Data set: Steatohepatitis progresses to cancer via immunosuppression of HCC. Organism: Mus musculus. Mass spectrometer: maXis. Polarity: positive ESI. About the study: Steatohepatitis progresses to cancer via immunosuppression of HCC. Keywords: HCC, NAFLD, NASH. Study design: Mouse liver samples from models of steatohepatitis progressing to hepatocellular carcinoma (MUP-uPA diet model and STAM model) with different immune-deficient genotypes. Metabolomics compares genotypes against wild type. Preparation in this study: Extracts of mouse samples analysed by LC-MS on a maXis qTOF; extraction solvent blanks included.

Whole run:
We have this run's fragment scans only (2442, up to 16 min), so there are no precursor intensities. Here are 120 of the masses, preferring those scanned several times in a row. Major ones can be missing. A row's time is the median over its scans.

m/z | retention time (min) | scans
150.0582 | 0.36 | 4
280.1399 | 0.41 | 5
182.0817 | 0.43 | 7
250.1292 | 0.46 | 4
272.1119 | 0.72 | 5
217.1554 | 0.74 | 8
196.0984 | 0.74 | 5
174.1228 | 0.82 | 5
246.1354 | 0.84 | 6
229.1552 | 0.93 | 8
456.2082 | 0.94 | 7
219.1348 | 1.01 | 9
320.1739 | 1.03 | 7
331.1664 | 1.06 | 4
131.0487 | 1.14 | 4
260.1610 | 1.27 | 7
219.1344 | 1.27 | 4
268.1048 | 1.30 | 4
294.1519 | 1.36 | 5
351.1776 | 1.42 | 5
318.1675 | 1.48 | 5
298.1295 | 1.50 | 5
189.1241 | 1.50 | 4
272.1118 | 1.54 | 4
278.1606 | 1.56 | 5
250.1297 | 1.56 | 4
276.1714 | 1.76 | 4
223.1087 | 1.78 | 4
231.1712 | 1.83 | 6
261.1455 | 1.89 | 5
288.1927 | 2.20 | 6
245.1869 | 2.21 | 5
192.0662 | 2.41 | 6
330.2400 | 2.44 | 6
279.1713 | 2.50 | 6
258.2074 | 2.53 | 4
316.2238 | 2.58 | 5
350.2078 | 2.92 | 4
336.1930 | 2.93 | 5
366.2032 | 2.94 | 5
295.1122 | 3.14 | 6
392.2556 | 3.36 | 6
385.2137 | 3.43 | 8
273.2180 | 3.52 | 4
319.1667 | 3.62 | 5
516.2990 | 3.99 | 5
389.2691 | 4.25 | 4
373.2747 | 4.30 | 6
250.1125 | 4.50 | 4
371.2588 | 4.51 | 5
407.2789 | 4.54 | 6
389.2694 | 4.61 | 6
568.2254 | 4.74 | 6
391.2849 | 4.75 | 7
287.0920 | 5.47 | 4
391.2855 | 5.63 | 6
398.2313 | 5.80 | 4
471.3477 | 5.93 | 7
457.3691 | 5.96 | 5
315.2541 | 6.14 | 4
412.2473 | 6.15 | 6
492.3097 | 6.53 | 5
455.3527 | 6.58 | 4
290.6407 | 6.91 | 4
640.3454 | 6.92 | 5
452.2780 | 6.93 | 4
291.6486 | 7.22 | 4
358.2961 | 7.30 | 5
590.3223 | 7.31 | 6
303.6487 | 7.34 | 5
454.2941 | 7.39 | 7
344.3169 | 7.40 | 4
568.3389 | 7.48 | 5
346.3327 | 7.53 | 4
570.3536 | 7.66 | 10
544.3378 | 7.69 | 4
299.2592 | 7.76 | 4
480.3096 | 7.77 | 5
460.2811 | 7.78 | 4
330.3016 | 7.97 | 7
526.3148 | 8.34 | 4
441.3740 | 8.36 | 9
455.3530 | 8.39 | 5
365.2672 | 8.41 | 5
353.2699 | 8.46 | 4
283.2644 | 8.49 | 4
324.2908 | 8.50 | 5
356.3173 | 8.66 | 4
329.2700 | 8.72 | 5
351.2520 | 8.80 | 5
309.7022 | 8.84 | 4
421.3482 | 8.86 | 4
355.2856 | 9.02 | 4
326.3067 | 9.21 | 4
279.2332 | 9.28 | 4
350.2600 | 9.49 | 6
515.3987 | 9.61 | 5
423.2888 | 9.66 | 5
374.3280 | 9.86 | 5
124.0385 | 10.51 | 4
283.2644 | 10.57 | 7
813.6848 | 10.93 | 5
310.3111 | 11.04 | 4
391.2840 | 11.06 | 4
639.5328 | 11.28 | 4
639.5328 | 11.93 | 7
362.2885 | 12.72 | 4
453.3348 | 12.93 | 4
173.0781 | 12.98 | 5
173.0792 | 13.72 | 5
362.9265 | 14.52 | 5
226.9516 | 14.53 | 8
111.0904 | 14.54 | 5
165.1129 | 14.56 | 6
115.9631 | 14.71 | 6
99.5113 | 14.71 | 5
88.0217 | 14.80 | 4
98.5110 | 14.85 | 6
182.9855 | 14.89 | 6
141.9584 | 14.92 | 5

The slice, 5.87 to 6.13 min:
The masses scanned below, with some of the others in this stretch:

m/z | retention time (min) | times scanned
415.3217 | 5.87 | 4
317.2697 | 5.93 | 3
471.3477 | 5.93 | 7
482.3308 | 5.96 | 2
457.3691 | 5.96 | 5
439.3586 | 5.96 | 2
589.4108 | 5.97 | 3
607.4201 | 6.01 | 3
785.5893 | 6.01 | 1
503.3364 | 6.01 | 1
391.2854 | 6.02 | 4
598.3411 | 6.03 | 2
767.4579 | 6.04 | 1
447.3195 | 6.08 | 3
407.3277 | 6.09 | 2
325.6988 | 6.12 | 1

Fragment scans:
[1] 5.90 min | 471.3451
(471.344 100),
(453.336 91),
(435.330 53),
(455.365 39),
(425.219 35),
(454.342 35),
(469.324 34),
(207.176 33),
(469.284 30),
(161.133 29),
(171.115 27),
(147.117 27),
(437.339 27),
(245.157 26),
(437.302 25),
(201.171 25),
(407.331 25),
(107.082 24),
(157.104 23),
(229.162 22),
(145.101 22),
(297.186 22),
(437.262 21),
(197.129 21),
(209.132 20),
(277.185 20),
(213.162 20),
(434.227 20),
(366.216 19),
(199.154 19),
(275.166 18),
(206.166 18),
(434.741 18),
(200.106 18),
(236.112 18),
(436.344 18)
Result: Ion formula probably C30H47O4+. A better scan would help confirm this.

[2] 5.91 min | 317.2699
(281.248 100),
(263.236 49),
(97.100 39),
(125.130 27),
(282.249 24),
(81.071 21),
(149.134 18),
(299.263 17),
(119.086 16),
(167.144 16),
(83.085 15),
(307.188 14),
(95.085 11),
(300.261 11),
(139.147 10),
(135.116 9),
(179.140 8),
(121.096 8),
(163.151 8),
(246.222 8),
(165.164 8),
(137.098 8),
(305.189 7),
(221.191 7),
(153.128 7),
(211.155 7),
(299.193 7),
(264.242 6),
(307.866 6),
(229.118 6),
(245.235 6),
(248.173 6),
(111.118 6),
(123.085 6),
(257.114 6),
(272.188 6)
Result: Ion formula C18H37O4+; adduct and structure open. A better scan would help confirm this.

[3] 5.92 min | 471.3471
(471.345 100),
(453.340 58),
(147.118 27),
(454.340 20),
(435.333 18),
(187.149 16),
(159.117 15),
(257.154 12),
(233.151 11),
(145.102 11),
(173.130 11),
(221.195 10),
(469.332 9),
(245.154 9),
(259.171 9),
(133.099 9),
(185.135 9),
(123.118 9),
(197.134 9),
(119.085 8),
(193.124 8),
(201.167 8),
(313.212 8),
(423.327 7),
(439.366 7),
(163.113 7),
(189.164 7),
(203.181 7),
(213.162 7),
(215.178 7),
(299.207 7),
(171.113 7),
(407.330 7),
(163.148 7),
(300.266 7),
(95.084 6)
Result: Ion formula C30H47O4+; adduct and structure open.

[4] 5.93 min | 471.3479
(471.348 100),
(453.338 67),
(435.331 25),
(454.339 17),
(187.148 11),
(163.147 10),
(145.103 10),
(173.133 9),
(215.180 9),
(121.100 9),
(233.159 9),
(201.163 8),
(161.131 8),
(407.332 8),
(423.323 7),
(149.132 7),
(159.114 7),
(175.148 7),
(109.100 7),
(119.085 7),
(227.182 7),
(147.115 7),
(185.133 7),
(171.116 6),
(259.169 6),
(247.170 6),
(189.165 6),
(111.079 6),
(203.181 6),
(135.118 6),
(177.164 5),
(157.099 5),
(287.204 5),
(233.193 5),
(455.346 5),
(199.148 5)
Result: C30H47O4+; most likely C30H46O4 as [M+H]+. No structure assigned.
Fragment ions:
- 471.348 precursor
- 453.338 C30H45O3+
- 423.323 C29H43O2+
- 407.332 C29H43O+
- 259.169 C17H23O2+
- 247.170 C16H23O2+
- 215.180 C16H23+
- 201.163 C15H21+
- 199.148 C15H19+
- 187.148 C14H19+
- 185.133 C14H17+
- 177.164 C13H21+
- 175.148 C13H19+
- 173.133 C13H17+
- 171.116 C13H15+
- 163.147 C12H19+
- 149.132 C11H17+
- 121.100 C9H13+
- 119.085 C9H11+
- 109.100 C8H13+

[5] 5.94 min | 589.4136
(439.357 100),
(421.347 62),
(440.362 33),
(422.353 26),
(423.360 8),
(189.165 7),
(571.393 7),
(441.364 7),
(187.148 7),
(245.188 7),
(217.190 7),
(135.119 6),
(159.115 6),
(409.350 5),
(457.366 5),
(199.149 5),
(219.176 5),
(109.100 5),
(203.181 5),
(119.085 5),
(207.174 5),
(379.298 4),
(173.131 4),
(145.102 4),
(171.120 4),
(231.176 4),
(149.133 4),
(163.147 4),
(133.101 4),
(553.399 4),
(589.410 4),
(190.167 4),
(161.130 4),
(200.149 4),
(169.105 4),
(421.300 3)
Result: C35H57O7+; most likely C35H56O7 as [M+H]+. No structure assigned.
Fragment ions:
- 589.410 precursor
- 457.366 C30H49O3+
- 439.357 C30H47O2+
- 423.360 C30H47O+
- 421.347 C30H45O+
- 379.298 C27H39O+
- 245.188 C17H25O+
- 207.174 C14H23O+
- 187.148 C14H19+
- 149.133 C11H17+
- 145.102 C11H13+
- 119.085 C9H11+

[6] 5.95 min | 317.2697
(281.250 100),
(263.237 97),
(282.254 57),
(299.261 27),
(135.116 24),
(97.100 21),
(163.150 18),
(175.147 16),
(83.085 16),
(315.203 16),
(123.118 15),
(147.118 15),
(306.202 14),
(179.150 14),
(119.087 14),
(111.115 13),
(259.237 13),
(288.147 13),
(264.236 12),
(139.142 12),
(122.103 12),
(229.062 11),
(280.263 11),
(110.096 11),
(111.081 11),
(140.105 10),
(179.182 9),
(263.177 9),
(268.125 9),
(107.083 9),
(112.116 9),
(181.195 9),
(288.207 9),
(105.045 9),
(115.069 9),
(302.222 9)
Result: C18H37O4+; most likely C18H36O4 as [M+H]+. No structure assigned.

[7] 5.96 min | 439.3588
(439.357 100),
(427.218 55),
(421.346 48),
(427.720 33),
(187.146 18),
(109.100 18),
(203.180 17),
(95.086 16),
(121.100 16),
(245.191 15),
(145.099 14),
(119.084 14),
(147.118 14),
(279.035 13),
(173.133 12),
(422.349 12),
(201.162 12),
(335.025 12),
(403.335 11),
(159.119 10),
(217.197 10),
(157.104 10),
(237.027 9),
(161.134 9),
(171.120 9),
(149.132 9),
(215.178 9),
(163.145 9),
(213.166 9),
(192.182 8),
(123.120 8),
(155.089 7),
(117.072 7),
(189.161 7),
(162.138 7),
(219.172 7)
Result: Ion formula C30H47O2+; adduct and structure open.

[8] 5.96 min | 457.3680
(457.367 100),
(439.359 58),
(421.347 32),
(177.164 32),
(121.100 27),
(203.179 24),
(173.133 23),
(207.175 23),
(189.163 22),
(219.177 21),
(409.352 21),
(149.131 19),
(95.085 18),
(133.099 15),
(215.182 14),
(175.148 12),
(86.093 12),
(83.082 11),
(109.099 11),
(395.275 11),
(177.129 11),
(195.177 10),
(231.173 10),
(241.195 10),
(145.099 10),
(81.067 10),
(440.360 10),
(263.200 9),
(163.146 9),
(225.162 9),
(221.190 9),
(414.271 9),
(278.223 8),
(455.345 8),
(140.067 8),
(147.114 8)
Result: Ion formula C30H49O3+; adduct and structure open.

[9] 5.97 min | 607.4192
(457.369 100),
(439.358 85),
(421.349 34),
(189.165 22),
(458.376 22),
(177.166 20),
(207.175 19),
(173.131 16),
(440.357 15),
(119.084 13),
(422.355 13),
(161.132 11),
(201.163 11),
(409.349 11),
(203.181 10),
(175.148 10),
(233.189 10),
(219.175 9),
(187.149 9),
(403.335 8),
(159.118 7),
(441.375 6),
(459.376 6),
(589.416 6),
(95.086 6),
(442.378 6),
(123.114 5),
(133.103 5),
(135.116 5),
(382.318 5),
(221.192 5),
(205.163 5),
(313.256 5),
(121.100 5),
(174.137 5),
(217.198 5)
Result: C35H59O8+; most likely C35H58O8 as [M+H]+. No structure assigned. Class: Prenol lipids.
Fragment ions:
- 457.369 C30H49O3+
- 439.358 C30H47O2+
- 233.189 C16H25O+
- 219.175 C15H23O+
- 207.175 C14H23O+
- 201.163 C15H21+
- 187.149 C14H19+
- 175.148 C13H19+
- 173.131 C13H17+
- 161.132 C12H17+
- 121.100 C9H13+
- 95.086 C7H11+

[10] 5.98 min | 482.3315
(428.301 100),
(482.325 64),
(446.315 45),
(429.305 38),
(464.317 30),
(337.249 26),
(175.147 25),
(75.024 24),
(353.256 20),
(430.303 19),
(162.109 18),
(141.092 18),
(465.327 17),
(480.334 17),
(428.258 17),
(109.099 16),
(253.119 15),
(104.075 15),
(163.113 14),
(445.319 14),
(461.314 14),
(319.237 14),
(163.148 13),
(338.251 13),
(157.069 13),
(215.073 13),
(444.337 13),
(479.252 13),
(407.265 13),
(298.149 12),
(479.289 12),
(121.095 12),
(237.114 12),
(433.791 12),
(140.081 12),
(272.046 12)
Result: Fragments with one fitting formula: 163.148 C12H19+, 140.081 C6H10N3O+. No confident formula. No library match.

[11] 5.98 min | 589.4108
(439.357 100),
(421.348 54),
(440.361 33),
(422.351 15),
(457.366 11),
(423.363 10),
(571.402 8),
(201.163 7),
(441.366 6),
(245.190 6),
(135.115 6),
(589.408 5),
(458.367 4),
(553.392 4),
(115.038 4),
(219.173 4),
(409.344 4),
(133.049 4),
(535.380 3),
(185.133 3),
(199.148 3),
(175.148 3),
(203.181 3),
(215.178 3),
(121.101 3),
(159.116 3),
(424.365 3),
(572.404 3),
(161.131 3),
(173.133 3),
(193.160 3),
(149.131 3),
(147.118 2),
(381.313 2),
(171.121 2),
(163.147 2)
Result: Appears at about the same time as scan 9, and the two masses fit one molecule, C35H58O8, as [M+H]+ there and [M+H-H2O]+ here. That would make the ion C35H57O7+.
Fragment ions:
- 589.408 precursor
- 457.366 C30H49O3+
- 439.357 C30H47O2+
- 423.363 C30H47O+
- 421.348 C30H45O+
- 245.190 C17H25O+
- 201.163 C15H21+

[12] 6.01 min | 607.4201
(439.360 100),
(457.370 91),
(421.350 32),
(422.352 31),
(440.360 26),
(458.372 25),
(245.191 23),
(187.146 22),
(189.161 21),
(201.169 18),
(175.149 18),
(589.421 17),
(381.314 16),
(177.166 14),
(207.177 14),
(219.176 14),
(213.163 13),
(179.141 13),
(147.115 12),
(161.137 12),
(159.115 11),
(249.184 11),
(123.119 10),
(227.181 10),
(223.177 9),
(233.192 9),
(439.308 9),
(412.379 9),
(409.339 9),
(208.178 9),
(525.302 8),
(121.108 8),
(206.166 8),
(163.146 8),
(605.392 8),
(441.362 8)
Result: Ion formula probably C35H59O8+. A better scan would help confirm this.

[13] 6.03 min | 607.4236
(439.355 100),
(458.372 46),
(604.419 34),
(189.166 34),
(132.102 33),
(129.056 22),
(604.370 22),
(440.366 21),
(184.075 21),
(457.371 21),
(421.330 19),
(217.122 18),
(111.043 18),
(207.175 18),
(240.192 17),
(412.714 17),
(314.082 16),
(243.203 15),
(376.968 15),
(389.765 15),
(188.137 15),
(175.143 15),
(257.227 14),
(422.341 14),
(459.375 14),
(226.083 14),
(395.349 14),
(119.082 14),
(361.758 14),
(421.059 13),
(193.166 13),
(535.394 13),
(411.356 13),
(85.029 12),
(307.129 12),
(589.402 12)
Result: Ion formula probably C35H59O8+. A better scan would help confirm this.

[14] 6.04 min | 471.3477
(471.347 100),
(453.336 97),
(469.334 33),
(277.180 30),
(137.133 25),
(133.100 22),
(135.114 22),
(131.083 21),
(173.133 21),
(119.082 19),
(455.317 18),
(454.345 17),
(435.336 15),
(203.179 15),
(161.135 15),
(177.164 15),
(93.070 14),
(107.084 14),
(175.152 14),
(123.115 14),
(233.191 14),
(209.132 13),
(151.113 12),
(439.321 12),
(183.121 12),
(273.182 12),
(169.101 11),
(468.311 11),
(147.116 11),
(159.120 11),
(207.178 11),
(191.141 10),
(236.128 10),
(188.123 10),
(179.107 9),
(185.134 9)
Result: Ion formula C30H47O4+; adduct and structure open.

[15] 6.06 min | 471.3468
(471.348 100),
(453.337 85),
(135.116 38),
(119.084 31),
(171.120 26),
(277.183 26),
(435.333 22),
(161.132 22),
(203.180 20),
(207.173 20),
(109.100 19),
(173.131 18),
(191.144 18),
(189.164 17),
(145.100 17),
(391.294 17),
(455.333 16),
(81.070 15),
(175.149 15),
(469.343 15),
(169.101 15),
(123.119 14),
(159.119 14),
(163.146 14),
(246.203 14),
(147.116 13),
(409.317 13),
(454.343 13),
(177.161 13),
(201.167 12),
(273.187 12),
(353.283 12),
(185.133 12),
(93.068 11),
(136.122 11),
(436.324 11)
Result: Ion formula C30H47O4+; adduct and structure open.

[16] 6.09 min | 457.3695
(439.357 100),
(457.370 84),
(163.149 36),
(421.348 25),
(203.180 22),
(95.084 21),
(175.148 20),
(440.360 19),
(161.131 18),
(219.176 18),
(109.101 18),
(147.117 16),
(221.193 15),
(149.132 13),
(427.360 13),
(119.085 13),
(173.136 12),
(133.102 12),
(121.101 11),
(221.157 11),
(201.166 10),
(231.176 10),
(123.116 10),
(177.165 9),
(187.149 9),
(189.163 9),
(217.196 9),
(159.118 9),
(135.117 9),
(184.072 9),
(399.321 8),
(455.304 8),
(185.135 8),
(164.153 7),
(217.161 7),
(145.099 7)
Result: Losses from the precursor: H2O to 439.357, 2 H2O to 421.348. Fragments with one fitting formula: 149.132 C11H17+, 147.117 C11H15+, 135.117 C10H15+, 123.116 C9H15+, 121.101 C9H13+, 119.085 C9H11+, 109.101 C8H13+. No confident formula. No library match.

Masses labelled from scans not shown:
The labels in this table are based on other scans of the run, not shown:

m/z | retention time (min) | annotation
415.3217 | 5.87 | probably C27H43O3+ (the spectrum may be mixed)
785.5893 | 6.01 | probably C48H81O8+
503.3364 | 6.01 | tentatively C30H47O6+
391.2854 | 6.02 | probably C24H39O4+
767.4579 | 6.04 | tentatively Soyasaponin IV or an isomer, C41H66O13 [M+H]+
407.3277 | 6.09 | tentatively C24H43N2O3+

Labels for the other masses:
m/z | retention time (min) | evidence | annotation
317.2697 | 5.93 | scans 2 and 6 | probably C18H36O4 [M+H]+
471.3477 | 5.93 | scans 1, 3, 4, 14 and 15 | probably C30H46O4 [M+H]+
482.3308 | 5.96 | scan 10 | unlabelled
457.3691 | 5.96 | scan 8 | probably C30H49O3+
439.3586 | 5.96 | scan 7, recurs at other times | probably C30H47O2+ (perhaps background, or a peak's tail)
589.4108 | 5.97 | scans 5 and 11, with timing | probably [M+H-H2O]+ of the molecule that gives 607.4201 (C35H58O8)
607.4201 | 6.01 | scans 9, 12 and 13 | probably C35H58O8 [M+H]+
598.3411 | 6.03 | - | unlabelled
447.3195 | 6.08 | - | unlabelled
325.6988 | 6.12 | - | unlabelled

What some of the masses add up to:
- At 6.01 min, 2 masses probably come from one molecule, C35H58O8: 607.4201 [M+H]+ and 589.4108 [M+H-H2O]+.